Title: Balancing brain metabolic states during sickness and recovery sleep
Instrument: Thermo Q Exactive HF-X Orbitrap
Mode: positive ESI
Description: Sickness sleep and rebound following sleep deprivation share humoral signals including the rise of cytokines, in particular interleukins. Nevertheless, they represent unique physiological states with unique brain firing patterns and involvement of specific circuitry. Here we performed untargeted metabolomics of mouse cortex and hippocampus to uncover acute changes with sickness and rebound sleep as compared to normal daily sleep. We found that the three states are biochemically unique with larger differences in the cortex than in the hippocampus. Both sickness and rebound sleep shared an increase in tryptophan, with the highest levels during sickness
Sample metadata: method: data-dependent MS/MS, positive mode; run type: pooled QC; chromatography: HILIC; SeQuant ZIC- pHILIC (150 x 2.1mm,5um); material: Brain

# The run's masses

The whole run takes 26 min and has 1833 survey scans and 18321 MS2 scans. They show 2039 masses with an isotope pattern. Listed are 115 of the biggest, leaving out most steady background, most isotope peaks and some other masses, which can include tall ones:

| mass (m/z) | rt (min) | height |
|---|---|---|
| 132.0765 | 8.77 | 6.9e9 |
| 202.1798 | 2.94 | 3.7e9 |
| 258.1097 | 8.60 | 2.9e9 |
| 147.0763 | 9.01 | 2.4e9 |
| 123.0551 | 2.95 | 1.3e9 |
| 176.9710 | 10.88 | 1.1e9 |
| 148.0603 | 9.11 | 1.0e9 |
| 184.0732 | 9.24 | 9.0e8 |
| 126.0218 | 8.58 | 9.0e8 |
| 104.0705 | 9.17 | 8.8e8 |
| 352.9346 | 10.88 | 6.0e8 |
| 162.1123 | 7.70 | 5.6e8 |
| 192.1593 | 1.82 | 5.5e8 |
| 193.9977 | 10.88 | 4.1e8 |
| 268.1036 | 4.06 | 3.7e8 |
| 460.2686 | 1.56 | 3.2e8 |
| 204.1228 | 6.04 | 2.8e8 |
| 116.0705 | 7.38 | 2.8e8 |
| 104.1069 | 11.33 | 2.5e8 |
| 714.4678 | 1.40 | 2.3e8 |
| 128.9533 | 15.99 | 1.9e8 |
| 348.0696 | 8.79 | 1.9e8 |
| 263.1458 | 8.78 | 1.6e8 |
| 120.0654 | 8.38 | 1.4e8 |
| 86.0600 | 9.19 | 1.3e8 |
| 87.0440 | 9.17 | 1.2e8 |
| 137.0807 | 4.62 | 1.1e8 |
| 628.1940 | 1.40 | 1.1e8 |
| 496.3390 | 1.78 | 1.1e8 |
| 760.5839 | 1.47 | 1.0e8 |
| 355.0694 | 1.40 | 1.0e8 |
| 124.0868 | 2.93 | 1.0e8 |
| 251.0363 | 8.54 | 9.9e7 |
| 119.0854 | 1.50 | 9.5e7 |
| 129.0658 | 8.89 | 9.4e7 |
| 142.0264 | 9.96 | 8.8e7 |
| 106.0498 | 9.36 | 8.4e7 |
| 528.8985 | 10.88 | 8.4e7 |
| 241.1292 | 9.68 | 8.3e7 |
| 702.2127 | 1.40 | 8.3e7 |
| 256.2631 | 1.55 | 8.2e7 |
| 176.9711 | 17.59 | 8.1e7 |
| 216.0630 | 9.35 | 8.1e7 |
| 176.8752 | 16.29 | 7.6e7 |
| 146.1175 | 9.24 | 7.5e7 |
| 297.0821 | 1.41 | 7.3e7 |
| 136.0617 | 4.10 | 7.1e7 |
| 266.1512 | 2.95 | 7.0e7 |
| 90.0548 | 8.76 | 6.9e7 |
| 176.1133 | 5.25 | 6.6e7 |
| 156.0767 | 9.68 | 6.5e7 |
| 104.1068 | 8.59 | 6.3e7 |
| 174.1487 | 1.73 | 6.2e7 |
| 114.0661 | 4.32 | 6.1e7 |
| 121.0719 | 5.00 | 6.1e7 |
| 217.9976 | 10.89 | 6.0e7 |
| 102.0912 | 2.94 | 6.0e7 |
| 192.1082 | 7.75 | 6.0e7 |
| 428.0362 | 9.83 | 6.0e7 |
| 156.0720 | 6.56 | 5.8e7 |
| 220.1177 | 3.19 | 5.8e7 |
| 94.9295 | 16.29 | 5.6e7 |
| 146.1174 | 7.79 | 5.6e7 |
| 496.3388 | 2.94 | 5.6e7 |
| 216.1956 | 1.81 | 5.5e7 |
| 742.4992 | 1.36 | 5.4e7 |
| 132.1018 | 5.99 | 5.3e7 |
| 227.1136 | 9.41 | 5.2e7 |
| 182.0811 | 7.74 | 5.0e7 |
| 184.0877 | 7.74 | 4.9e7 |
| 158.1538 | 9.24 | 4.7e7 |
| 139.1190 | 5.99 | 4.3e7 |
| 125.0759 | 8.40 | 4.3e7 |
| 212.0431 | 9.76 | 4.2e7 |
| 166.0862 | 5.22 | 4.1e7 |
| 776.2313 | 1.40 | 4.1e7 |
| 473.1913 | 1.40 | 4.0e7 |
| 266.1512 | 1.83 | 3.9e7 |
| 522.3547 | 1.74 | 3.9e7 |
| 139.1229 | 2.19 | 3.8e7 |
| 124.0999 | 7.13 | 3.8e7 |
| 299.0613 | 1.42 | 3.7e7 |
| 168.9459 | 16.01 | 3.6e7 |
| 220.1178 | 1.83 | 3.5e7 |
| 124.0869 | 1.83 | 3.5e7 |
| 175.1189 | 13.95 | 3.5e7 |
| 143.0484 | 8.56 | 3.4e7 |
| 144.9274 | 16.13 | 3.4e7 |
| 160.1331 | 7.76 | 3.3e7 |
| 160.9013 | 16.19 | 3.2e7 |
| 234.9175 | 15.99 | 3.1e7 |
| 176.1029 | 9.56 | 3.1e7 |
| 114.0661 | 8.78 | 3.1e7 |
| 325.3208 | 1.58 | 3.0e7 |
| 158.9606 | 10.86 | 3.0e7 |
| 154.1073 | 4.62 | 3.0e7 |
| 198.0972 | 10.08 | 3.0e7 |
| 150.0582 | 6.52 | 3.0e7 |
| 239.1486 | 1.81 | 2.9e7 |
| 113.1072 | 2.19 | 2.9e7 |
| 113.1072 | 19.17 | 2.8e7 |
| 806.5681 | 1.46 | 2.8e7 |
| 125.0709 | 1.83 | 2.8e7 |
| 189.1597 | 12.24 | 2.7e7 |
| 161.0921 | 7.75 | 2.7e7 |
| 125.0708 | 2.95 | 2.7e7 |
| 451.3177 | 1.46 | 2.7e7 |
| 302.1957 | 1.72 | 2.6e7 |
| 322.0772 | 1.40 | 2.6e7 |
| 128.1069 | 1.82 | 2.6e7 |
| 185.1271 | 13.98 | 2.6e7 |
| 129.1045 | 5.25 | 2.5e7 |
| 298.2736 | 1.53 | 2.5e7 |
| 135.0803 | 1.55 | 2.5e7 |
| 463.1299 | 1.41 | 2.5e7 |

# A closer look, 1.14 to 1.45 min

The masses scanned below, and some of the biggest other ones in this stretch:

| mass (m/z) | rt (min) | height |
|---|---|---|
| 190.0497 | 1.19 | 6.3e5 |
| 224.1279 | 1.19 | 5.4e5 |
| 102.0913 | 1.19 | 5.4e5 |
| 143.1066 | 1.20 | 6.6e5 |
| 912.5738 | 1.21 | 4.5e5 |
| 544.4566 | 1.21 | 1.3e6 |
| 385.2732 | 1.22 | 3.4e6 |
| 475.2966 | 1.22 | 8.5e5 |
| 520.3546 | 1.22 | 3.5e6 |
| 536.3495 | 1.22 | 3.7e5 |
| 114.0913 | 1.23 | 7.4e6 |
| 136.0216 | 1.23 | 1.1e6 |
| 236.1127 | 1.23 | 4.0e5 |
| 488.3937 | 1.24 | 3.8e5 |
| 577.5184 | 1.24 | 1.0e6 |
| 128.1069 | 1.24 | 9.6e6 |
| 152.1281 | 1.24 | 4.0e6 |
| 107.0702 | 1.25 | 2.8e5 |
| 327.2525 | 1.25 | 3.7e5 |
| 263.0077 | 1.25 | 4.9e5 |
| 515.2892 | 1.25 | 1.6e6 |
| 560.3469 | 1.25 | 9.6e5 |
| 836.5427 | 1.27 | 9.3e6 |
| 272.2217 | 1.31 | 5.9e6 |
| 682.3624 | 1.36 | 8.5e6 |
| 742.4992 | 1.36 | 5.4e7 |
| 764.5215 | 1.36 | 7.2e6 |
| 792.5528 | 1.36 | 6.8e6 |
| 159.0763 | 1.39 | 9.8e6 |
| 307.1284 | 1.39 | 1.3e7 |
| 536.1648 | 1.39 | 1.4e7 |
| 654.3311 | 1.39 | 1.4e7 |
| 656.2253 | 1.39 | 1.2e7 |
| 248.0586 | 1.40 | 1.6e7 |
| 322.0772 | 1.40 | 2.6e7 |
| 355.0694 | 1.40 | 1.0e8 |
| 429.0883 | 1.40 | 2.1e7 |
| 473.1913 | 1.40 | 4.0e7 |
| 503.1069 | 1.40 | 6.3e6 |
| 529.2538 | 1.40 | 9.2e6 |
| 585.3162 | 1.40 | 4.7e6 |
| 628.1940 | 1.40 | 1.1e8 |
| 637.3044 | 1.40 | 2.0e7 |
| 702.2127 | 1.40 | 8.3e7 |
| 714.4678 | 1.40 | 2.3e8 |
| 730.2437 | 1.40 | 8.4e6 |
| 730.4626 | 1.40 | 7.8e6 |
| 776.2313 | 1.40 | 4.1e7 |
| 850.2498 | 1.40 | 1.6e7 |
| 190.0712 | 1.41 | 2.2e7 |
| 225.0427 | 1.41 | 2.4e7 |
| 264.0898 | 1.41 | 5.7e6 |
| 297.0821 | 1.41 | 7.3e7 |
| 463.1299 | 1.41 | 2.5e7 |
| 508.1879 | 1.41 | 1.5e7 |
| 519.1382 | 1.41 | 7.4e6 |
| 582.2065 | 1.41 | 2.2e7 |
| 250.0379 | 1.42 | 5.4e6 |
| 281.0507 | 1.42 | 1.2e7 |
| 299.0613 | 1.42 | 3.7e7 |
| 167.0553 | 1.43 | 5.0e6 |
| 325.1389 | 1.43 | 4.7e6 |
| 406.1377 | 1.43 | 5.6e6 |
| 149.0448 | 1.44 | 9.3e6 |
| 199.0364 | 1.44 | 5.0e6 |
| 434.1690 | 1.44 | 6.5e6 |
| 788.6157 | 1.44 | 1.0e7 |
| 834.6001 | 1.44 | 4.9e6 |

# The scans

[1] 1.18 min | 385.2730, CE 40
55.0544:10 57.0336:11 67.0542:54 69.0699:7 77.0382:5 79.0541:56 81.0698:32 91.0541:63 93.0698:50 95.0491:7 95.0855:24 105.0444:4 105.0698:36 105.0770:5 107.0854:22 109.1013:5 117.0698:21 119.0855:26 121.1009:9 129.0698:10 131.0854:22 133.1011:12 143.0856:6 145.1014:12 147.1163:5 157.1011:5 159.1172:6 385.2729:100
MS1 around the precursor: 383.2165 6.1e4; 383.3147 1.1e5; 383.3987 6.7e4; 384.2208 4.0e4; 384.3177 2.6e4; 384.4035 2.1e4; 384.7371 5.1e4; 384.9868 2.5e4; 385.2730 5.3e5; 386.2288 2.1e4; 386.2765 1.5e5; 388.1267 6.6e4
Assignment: Ion formula C25H37O3+; adduct and structure open. (p = 0.99).
Peak formulas, by exact mass: 385.2729 = C25H37O3+ precursor; 159.1172 = C12H15+; 157.1011 = C12H13+; 147.1163 = C11H15+; 145.1014 = C11H13+; 143.0856 = C11H11+; 133.1011 = C10H13+; 131.0854 = C10H11+; 129.0698 = C10H9+; 121.1009 = C9H13+; 119.0855 = C9H11+; 117.0698 = C9H9+; 109.1013 = C8H13+; 107.0854 = C8H11+; 105.0698 = C8H9+; 95.0855 = C7H11+; 95.0491 = C6H7O+; 93.0698 = C7H9+; 91.0541 = C7H7+; 81.0698 = C6H9+; 79.0541 = C6H7+; 77.0382 = C6H5+; 69.0699 = C5H9+; 67.0542 = C5H7+; 57.0336 = C3H5O+; 55.0544 = C4H7+

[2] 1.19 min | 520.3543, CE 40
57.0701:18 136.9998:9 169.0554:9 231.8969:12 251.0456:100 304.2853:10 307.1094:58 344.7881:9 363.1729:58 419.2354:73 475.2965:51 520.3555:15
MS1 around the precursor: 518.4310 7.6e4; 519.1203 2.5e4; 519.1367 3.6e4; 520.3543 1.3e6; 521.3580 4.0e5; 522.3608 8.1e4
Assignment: Likely bis(2,4-ditert-butylphenyl) ethyl phosphate, CCOP(=O)(Oc1ccc(C(C)(C)C)cc1C(C)(C)C)Oc1ccc(C(C)(C)C)cc1C(C)(C)C (C30H47O4P, [M+NH4]+). (p = 0.73).
Peak formulas, by exact mass: 520.3555 = C30H51NO4P+ precursor; 475.2965 = C28H44O4P+ (loss of C2H7N); 419.2354 = C24H36O4P+; 307.1094 = C16H20O4P+; 251.0456 = C12H12O4P+; 136.9998 = C3H6O4P+; 57.0701 = C4H9+ (*C(C)(C)C)
Ranked candidates for C30H47O4P [M+NH4]+: bis(2,4-ditert-butylphenyl) ethyl phosphate, CCOP(=O)(Oc1ccc(C(C)(C)C)cc1C(C)(C)C)Oc1ccc(C(C)(C)C)cc1C(C)(C)C: 73%; something else: 27%

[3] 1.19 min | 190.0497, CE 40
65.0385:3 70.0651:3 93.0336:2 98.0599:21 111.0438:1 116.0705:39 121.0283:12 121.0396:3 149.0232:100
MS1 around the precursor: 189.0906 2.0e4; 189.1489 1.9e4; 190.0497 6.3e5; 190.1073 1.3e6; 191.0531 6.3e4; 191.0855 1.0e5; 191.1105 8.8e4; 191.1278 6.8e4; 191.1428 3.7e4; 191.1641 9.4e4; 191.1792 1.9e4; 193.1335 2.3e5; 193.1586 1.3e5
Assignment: Ion formula probably C10H8NO3+. (p = 0.86) The spectrum may be mixed.
Peak formulas, by exact mass: 149.0232 = C8H5O3+ (loss of C2H3N); 121.0283 = C7H5O2+ (loss of C3H3NO)

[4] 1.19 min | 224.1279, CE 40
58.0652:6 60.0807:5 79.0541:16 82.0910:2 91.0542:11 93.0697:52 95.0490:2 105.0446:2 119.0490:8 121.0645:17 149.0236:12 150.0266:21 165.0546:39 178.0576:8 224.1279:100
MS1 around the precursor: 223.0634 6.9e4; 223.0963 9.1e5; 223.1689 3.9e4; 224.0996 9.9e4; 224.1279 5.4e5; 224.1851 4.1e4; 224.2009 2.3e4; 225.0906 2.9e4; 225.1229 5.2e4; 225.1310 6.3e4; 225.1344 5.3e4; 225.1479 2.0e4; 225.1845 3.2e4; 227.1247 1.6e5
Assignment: Ion formula C12H18NO3+; adduct and structure open. (p = 1.00).
Peak formulas, by exact mass: 224.1279 = C12H18NO3+ precursor; 165.0546 = C9H9O3+ (loss of C3H9N); 121.0645 = C8H9O+; 119.0490 = C8H7O+; 95.0490 = C6H7O+; 93.0697 = C7H9+; 91.0542 = C7H7+; 79.0541 = C6H7+; 60.0807 = C3H10N+; 58.0652 = C3H8N+
Ranked candidates for C12H18NO3 [M]+: tyrosine betaine, C[N+](C)(C)C(Cc1ccc(O)cc1)C(=O)O: 10%; C[N+](C)(C)CC(OC(=O)O)c1ccccc1 (in silico): 5%; something else: 85%

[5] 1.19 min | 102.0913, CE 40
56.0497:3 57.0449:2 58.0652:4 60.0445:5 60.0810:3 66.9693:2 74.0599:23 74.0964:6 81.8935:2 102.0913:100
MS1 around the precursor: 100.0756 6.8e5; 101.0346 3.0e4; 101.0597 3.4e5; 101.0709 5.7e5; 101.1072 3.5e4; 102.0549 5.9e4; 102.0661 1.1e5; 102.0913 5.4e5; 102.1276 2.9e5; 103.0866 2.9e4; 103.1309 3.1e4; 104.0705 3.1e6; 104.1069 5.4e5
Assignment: Ion formula C5H12NO+; adduct and structure open. (p = 1.00).
Peak formulas, by exact mass: 102.0913 = C5H12NO+ precursor; 74.0964 = C4H12N+ (loss of CO); 74.0599 = C3H8NO+ (loss of C2H4); 60.0810 = C3H10N+ (loss of C2H2O); 60.0445 = C2H6NO+ (loss of C3H6); 58.0652 = C3H8N+ (loss of C2H4O); 56.0497 = C3H6N+ (loss of C2H6O)

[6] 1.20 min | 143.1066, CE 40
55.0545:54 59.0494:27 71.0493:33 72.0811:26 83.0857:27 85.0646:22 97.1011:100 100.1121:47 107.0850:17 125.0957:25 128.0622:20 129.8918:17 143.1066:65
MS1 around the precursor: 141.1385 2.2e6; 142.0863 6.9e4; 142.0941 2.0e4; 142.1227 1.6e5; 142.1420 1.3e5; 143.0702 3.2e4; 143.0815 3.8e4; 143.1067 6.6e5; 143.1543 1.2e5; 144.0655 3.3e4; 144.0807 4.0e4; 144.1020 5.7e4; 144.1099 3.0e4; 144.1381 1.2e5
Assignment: Ion C8H15O2+, likely [M+H]+ of C8H14O2; structure open. (p = 0.70).
Peak formulas, by exact mass: 143.1066 = C8H15O2+ precursor; 125.0957 = C8H13O+ (loss of H2O); 107.0850 = C8H11+ (loss of 2 H2O); 97.1011 = C7H13+ (loss of CH2O2); 85.0646 = C5H9O+ (loss of C3H6O); 83.0857 = C6H11+ (loss of C2H4O2); 71.0493 = C4H7O+ (loss of C4H8O); 59.0494 = C3H7O+ (loss of C5H8O); 55.0545 = C4H7+ (loss of C4H8O2)

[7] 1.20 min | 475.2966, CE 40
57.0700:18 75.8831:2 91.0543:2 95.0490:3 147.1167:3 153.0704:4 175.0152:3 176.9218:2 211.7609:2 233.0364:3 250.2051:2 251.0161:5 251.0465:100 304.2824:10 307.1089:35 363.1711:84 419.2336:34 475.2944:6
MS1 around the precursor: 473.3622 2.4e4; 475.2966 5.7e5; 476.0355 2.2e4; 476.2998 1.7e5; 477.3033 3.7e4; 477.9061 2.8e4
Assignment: Elutes with scan 2, whose fragments include this mass, so it may be a piece broken off in the ion source. Going by this scan only: Tentatively bis(2,4-ditert-butylphenyl) hydrogen phosphate, CC(C)(C)c1ccc(OP(=O)(O)Oc2ccc(C(C)(C)C)cc2C(C)(C)C)c(C(C)(C)C)c1 (C28H43O4P, [M+H]+). (p = 0.57). Likely class: Organic phosphoric acids and derivatives.
Peak formulas, by exact mass: 475.2944 = C28H44O4P+ precursor; 419.2336 = C24H36O4P+ (loss of C4H8); 363.1711 = C20H28O4P+; 307.1089 = C16H20O4P+; 251.0465 = C12H12O4P+; 57.0700 = C4H9+
Ranked candidates for C28H43O4P [M+H]+: bis(2,4-ditert-butylphenyl) hydrogen phosphate, CC(C)(C)c1ccc(OP(=O)(O)Oc2ccc(C(C)(C)C)cc2C(C)(C)C)c(C(C)(C)C)c1: 57%; something else: 43%

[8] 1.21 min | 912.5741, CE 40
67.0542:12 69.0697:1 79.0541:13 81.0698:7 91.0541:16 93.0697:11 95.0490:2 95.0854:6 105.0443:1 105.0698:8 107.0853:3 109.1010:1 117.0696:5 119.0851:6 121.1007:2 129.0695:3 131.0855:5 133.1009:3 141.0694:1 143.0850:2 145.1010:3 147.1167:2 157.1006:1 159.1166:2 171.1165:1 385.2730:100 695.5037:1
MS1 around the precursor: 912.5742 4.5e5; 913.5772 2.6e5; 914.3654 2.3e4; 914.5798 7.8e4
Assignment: Low-mass fragments fit 131.0855 C10H11+, 119.0851 C9H11+, 105.0698 C8H9+, 95.0854 C7H11+, 93.0697 C7H9+, 91.0541 C7H7+, 81.0698 C6H9+, 79.0541 C6H7+, 67.0542 C5H7+. Possible markers: 91.0541 (benzyl or tropylium). Formula: undetermined. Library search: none.

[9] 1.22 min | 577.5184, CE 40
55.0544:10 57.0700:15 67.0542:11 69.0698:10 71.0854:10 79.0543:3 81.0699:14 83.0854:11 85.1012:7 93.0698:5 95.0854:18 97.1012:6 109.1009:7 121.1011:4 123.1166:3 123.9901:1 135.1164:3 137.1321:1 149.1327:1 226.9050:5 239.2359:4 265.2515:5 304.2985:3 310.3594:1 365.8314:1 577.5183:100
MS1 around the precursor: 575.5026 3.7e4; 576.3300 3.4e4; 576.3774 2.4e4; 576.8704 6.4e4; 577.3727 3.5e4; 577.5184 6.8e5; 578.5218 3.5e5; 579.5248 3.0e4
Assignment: Ion formula C37H69O4+; adduct and structure open. (p = 1.00). Likely class: Glycerolipids.
Peak formulas, by exact mass: 577.5183 = C37H69O4+ precursor; 265.2515 = C18H33O+; 239.2359 = C16H31O+; 149.1327 = C11H17+; 137.1321 = C10H17+; 135.1164 = C10H15+; 123.1166 = C9H15+; 121.1011 = C9H13+; 109.1009 = C8H13+; 97.1012 = C7H13+; 95.0854 = C7H11+; 93.0698 = C7H9+; 85.1012 = C6H13+; 83.0854 = C6H11+; 81.0699 = C6H9+; 79.0543 = C6H7+; 71.0854 = C5H11+; 69.0698 = C5H9+; 67.0542 = C5H7+; 57.0700 = C4H9+; 55.0544 = C4H7+

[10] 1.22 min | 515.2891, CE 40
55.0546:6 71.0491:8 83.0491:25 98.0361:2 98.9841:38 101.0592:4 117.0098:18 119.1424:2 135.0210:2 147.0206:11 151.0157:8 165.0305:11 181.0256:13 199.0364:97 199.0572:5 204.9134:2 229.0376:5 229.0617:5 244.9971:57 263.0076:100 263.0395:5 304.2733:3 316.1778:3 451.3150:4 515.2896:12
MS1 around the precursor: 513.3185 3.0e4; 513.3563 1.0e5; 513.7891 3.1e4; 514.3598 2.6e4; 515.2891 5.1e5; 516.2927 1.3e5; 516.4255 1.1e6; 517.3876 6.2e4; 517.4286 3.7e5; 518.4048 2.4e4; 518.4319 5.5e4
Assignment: Low-mass fragments fit 83.0491 C5H7O+, 71.0491 C4H7O+, 55.0546 C4H7+. Tentative formulas, best first: C28H45NaO5P+ 0.09. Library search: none.

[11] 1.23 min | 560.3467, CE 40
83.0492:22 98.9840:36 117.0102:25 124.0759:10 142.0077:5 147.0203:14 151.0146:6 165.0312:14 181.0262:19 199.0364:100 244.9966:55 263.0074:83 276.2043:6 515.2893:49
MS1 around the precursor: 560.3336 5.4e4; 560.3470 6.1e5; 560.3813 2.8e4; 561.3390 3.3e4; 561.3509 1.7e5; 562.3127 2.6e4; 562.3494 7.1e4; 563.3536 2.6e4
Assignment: Precursor loses C2H7N to 515.2893. Low-mass fragments fit 124.0759 C7H10NO+, 83.0492 C5H7O+. Formula: undetermined. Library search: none.

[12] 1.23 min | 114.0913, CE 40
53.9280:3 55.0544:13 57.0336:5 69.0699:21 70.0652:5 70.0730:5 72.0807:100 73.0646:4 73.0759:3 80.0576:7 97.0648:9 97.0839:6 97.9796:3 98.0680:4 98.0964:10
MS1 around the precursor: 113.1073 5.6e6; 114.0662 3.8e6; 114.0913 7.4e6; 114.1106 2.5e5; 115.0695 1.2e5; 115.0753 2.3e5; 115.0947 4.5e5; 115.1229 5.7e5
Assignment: Ion formula C6H12NO+; adduct and structure open. (p = 0.99).
Peak formulas, by exact mass: 97.0648 = C6H9O+ (loss of NH3); 72.0807 = C4H10N+ (loss of C2H2O); 70.0652 = C4H8N+ (loss of C2H4O); 69.0699 = C5H9+ (loss of CH3NO); 57.0336 = C3H5O+ (loss of C3H7N); 55.0544 = C4H7+ (loss of C2H5NO)

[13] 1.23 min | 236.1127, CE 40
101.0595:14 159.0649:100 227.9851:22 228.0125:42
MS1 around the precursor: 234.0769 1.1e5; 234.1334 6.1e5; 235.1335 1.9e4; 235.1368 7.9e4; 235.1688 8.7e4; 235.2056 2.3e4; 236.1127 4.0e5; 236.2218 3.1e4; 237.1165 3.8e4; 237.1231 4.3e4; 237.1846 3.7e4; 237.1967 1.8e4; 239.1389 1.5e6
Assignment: Ion formula C9H18NO6+; adduct and structure open. (p = 1.00).
Peak formulas, by exact mass: 159.0649 = C7H11O4+ (loss of C2H7NO2); 101.0595 = C5H9O2+
Ranked candidates for C9H14O6 [M+NH4]+: triacetin, CC(=O)OCC(COC(C)=O)OC(C)=O: 36%; something else: 64%

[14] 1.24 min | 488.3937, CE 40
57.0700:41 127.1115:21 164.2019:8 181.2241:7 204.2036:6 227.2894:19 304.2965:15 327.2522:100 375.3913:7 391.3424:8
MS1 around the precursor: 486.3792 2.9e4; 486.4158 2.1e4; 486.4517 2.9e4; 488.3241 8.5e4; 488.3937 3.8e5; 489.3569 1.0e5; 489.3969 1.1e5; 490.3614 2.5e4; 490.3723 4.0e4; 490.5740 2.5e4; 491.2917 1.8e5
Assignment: Ion formula probably C27H54NO6+.
Peak formulas, by exact mass: 391.3424 = C22H47O5+ (loss of C5H7NO); 327.2522 = C19H35O4+; 127.1115 = C8H15O+; 57.0700 = C4H9+

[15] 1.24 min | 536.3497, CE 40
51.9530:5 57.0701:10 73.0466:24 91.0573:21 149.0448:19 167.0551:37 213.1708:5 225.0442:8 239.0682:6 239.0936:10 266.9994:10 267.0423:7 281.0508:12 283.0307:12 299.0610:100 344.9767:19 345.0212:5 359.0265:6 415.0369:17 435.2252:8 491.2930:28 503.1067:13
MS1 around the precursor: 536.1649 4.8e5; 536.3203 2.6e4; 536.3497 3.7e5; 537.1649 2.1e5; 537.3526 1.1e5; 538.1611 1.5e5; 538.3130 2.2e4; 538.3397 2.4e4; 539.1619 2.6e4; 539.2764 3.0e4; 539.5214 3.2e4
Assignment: Low-mass fragments fit 57.0701 C4H9+. Formula: undetermined. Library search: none. The spectrum may be mixed.

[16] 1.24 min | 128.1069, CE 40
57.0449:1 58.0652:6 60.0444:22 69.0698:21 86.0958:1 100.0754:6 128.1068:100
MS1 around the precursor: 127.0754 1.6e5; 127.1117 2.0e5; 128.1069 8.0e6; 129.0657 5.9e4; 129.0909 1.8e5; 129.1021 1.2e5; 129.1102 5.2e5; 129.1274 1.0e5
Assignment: Ion formula C7H14NO+; adduct and structure open. (p = 1.00).
Peak formulas, by exact mass: 128.1068 = C7H14NO+ precursor; 100.0754 = C5H10NO+ (loss of C2H4); 69.0698 = C5H9+ (loss of C2H5NO); 60.0444 = C2H6NO+ (loss of C5H8); 58.0652 = C3H8N+ (loss of C4H6O)

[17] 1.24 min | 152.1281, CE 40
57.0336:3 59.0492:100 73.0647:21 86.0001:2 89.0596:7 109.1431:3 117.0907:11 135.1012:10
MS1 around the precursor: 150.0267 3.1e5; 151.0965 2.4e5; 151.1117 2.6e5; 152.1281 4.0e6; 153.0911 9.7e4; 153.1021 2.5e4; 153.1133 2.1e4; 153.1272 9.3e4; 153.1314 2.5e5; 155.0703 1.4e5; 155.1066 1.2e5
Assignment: Ion C6H18NO3+, likely [M+NH4]+ of C6H14O3; structure open. (p = 0.98).
Peak formulas, by exact mass: 135.1012 = C6H15O3+ (loss of NH3); 117.0907 = C6H13O2+ (loss of H2O + NH3); 89.0596 = C4H9O2+; 73.0647 = C4H9O+; 59.0492 = C3H7O+

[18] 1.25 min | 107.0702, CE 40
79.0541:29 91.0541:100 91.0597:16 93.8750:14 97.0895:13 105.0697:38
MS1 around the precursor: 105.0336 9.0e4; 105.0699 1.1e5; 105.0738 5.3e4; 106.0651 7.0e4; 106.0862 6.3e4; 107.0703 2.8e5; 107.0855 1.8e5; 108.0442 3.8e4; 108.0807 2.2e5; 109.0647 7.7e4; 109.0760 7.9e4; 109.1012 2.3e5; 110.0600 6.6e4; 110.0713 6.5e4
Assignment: Ion C4H11O3+, likely [M+H]+ of C4H10O3; structure open. Some main peaks are unassigned, so the spectrum may be mixed.

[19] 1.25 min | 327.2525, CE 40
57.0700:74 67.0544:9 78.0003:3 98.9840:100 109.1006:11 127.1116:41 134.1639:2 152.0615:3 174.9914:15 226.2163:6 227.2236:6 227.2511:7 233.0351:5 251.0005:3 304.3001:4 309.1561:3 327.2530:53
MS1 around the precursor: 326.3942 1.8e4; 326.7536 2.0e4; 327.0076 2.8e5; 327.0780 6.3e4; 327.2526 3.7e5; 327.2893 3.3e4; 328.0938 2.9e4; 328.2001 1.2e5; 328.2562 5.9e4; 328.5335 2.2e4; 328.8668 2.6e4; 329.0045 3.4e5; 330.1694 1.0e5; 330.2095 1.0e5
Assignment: Ion formula C19H35O4+; adduct and structure open. Possibly formed in the source. (p = 0.96) The spectrum may be mixed.
Peak formulas, by exact mass: 327.2530 = C19H35O4+ precursor; 127.1116 = C8H15O+; 109.1006 = C8H13+; 67.0544 = C5H7+; 57.0700 = C4H9+

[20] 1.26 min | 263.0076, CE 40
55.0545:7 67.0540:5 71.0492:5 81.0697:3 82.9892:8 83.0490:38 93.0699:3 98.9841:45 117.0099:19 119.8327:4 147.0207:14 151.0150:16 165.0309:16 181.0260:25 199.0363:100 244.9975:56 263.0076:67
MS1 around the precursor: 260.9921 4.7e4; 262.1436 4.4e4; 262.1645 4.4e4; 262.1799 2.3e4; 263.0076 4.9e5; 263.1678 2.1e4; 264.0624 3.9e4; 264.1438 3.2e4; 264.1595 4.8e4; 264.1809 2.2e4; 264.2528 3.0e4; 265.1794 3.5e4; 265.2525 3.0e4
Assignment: Precursor loses H2O to 244.9975, H3PO4 to 165.0309. Tentative formulas, best first: C5H13O8P2+ 0.87; C11H9ClNaO4+ 0.10. The first would be C5H12O8P2 as [M+H]+. Assuming C5H13O8P2+: assigned product ions: 244.9975 C5H11O7P2+, 181.0260 C5H10O5P+, 165.0309 C5H10O4P+, 151.0150 C4H8O4P+, 98.9841 H4O4P+, 83.0490 C5H7O+, 82.9892 H4O3P+, 71.0492 C4H7O+, 67.0540 C5H7+, 55.0545 C4H7+. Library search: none.

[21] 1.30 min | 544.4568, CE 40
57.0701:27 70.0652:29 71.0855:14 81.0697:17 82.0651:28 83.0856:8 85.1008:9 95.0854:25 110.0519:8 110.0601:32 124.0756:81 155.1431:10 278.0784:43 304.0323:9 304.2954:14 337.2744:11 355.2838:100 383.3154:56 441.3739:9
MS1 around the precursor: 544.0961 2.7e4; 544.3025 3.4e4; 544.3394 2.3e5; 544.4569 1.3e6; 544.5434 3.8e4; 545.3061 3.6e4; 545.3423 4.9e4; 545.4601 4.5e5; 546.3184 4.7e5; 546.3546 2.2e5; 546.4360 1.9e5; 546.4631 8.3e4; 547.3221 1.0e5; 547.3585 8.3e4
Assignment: Ion formula probably C31H62NO6+. (p = 0.87).
Peak formulas, by exact mass: 383.3154 = C23H43O4+; 355.2838 = C21H39O4+; 155.1431 = C10H19O+; 95.0854 = C7H11+; 85.1008 = C6H13+; 83.0856 = C6H11+; 81.0697 = C6H9+; 71.0855 = C5H11+; 57.0701 = C4H9+

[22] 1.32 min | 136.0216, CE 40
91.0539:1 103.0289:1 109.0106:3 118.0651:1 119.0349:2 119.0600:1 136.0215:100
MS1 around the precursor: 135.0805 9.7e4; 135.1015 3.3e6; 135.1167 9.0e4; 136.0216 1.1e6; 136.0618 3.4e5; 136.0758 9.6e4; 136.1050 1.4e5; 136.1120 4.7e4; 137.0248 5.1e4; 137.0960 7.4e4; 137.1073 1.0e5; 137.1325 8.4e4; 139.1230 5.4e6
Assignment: Ion formula C7H6NS+; adduct and structure open.

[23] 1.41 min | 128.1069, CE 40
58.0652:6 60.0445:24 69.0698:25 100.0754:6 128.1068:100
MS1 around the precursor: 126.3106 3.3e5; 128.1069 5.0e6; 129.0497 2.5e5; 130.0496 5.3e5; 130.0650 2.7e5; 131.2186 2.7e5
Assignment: Ion formula C7H14NO+; adduct and structure open. (p = 1.00).
Peak formulas, by exact mass: 128.1068 = C7H14NO+ precursor; 100.0754 = C5H10NO+ (loss of C2H4); 69.0698 = C5H9+ (loss of C2H5NO); 60.0445 = C2H6NO+ (loss of C5H8); 58.0652 = C3H8N+ (loss of C4H6O)
Ranked candidates for C7H13NO [M+H]+: N-cyclopentylacetamide, CC(=O)NC1CCCC1: 17%; 2,4,4-trimethyl-5,6-dihydro-1,3-oxazine, CC1=NC(C)(C)CCO1: 4%; something else: 79%

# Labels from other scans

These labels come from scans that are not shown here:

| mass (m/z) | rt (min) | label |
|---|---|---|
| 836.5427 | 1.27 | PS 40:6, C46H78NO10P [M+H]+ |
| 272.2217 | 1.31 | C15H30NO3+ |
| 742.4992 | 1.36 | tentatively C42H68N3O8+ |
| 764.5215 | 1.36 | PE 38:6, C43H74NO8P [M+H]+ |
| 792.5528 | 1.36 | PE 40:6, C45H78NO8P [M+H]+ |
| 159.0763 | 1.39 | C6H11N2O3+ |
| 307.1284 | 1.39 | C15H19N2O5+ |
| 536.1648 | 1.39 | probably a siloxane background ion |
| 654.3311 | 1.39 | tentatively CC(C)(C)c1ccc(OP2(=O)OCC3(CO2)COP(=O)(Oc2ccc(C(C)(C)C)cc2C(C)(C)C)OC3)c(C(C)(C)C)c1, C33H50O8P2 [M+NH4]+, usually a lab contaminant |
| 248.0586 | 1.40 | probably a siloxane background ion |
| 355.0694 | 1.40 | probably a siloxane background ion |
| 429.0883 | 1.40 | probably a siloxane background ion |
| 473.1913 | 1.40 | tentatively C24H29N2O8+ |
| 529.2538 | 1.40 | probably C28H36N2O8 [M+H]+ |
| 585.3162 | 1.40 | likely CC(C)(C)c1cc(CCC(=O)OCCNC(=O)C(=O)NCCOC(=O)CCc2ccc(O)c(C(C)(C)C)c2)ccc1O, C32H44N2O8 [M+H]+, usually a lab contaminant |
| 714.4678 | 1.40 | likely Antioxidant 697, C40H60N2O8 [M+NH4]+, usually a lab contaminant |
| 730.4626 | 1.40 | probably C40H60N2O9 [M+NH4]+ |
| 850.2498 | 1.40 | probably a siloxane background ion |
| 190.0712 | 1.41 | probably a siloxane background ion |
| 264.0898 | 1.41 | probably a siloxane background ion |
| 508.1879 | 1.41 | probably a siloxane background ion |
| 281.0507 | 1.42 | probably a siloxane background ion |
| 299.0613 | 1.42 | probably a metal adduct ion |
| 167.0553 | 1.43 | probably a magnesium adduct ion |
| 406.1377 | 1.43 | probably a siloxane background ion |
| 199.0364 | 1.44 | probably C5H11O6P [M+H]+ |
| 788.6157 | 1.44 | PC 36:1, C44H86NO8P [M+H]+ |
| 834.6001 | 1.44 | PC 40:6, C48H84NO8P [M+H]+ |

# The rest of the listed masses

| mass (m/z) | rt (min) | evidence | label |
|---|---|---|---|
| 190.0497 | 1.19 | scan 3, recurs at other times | tentatively C10H8NO3+ (the spectrum may be mixed) (perhaps background, or a peak's tail) |
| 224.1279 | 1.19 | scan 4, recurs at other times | C12H18NO3+ (perhaps background, or a peak's tail) |
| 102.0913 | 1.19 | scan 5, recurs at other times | C5H12NO+ (perhaps background, or a peak's tail) |
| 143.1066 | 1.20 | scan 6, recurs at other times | probably C8H14O2 [M+H]+ (perhaps background, or a peak's tail) |
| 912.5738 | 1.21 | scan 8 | unlabelled |
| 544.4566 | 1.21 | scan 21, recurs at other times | tentatively C31H62NO6+ (perhaps background, or a peak's tail) |
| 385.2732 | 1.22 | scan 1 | C25H37O3+ |
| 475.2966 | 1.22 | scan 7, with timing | tentatively bis(2,4-ditert-butylphenyl) hydrogen phosphate, C28H43O4P [M+H]+, usually a lab contaminant, though it may just be an in-source fragment of the molecule that gives 520.3546 (likely bis(2,4-ditert-butylphenyl) ethyl phosphate), usually a lab contaminant |
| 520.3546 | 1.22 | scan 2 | likely bis(2,4-ditert-butylphenyl) ethyl phosphate, C30H47O4P [M+NH4]+, usually a lab contaminant |
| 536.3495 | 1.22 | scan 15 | unlabelled |
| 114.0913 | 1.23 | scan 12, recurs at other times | C6H12NO+ (perhaps background, or a peak's tail) |
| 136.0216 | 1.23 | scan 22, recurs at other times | probably C7H6NS+ (perhaps background, or a peak's tail) |
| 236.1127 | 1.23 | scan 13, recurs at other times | C9H18NO6+ (perhaps background, or a peak's tail) |
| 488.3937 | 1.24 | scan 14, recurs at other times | tentatively C27H54NO6+ (perhaps background, or a peak's tail) |
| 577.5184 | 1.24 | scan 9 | C37H69O4+ |
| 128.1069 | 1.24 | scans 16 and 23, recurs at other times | C7H14NO+ (perhaps background, or a peak's tail) |
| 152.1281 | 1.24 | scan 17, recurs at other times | probably C6H14O3 [M+NH4]+ (perhaps background, or a peak's tail) |
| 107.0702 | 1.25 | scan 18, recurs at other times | probably C4H10O3 [M+H]+ (the spectrum may be mixed) (perhaps background, or a peak's tail) |
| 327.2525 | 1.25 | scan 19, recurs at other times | probably C19H35O4+ (the spectrum may be mixed) (perhaps background, or a peak's tail) |
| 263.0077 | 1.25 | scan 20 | unlabelled |
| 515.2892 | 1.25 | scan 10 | unlabelled |
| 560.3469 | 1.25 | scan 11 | unlabelled |
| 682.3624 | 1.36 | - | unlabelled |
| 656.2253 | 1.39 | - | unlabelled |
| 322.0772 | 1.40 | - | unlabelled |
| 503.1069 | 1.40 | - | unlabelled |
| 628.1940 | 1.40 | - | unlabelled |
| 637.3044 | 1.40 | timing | probably [M+H]+ of the molecule that gives 654.3311 (C33H50O8P2), usually a lab contaminant |
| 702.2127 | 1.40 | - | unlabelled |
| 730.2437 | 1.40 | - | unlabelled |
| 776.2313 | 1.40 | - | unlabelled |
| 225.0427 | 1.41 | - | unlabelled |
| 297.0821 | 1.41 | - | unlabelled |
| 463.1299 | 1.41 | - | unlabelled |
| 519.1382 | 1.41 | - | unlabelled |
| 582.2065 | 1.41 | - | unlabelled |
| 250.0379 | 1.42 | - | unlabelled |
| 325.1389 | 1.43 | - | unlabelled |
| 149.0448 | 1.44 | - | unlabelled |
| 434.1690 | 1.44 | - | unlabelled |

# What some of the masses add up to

- At 1.39 min, 2 masses probably come from one molecule, tentatively CC(C)(C)c1ccc(OP2(=O)OCC3(CO2)COP(=O)(Oc2ccc(C(C)(C)C)cc2C(C)(C)C)OC3)c(C(C)(C)C)c1 (C33H50O8P2), usually a lab contaminant: 654.3311 [M+NH4]+ and 637.3044 [M+H]+.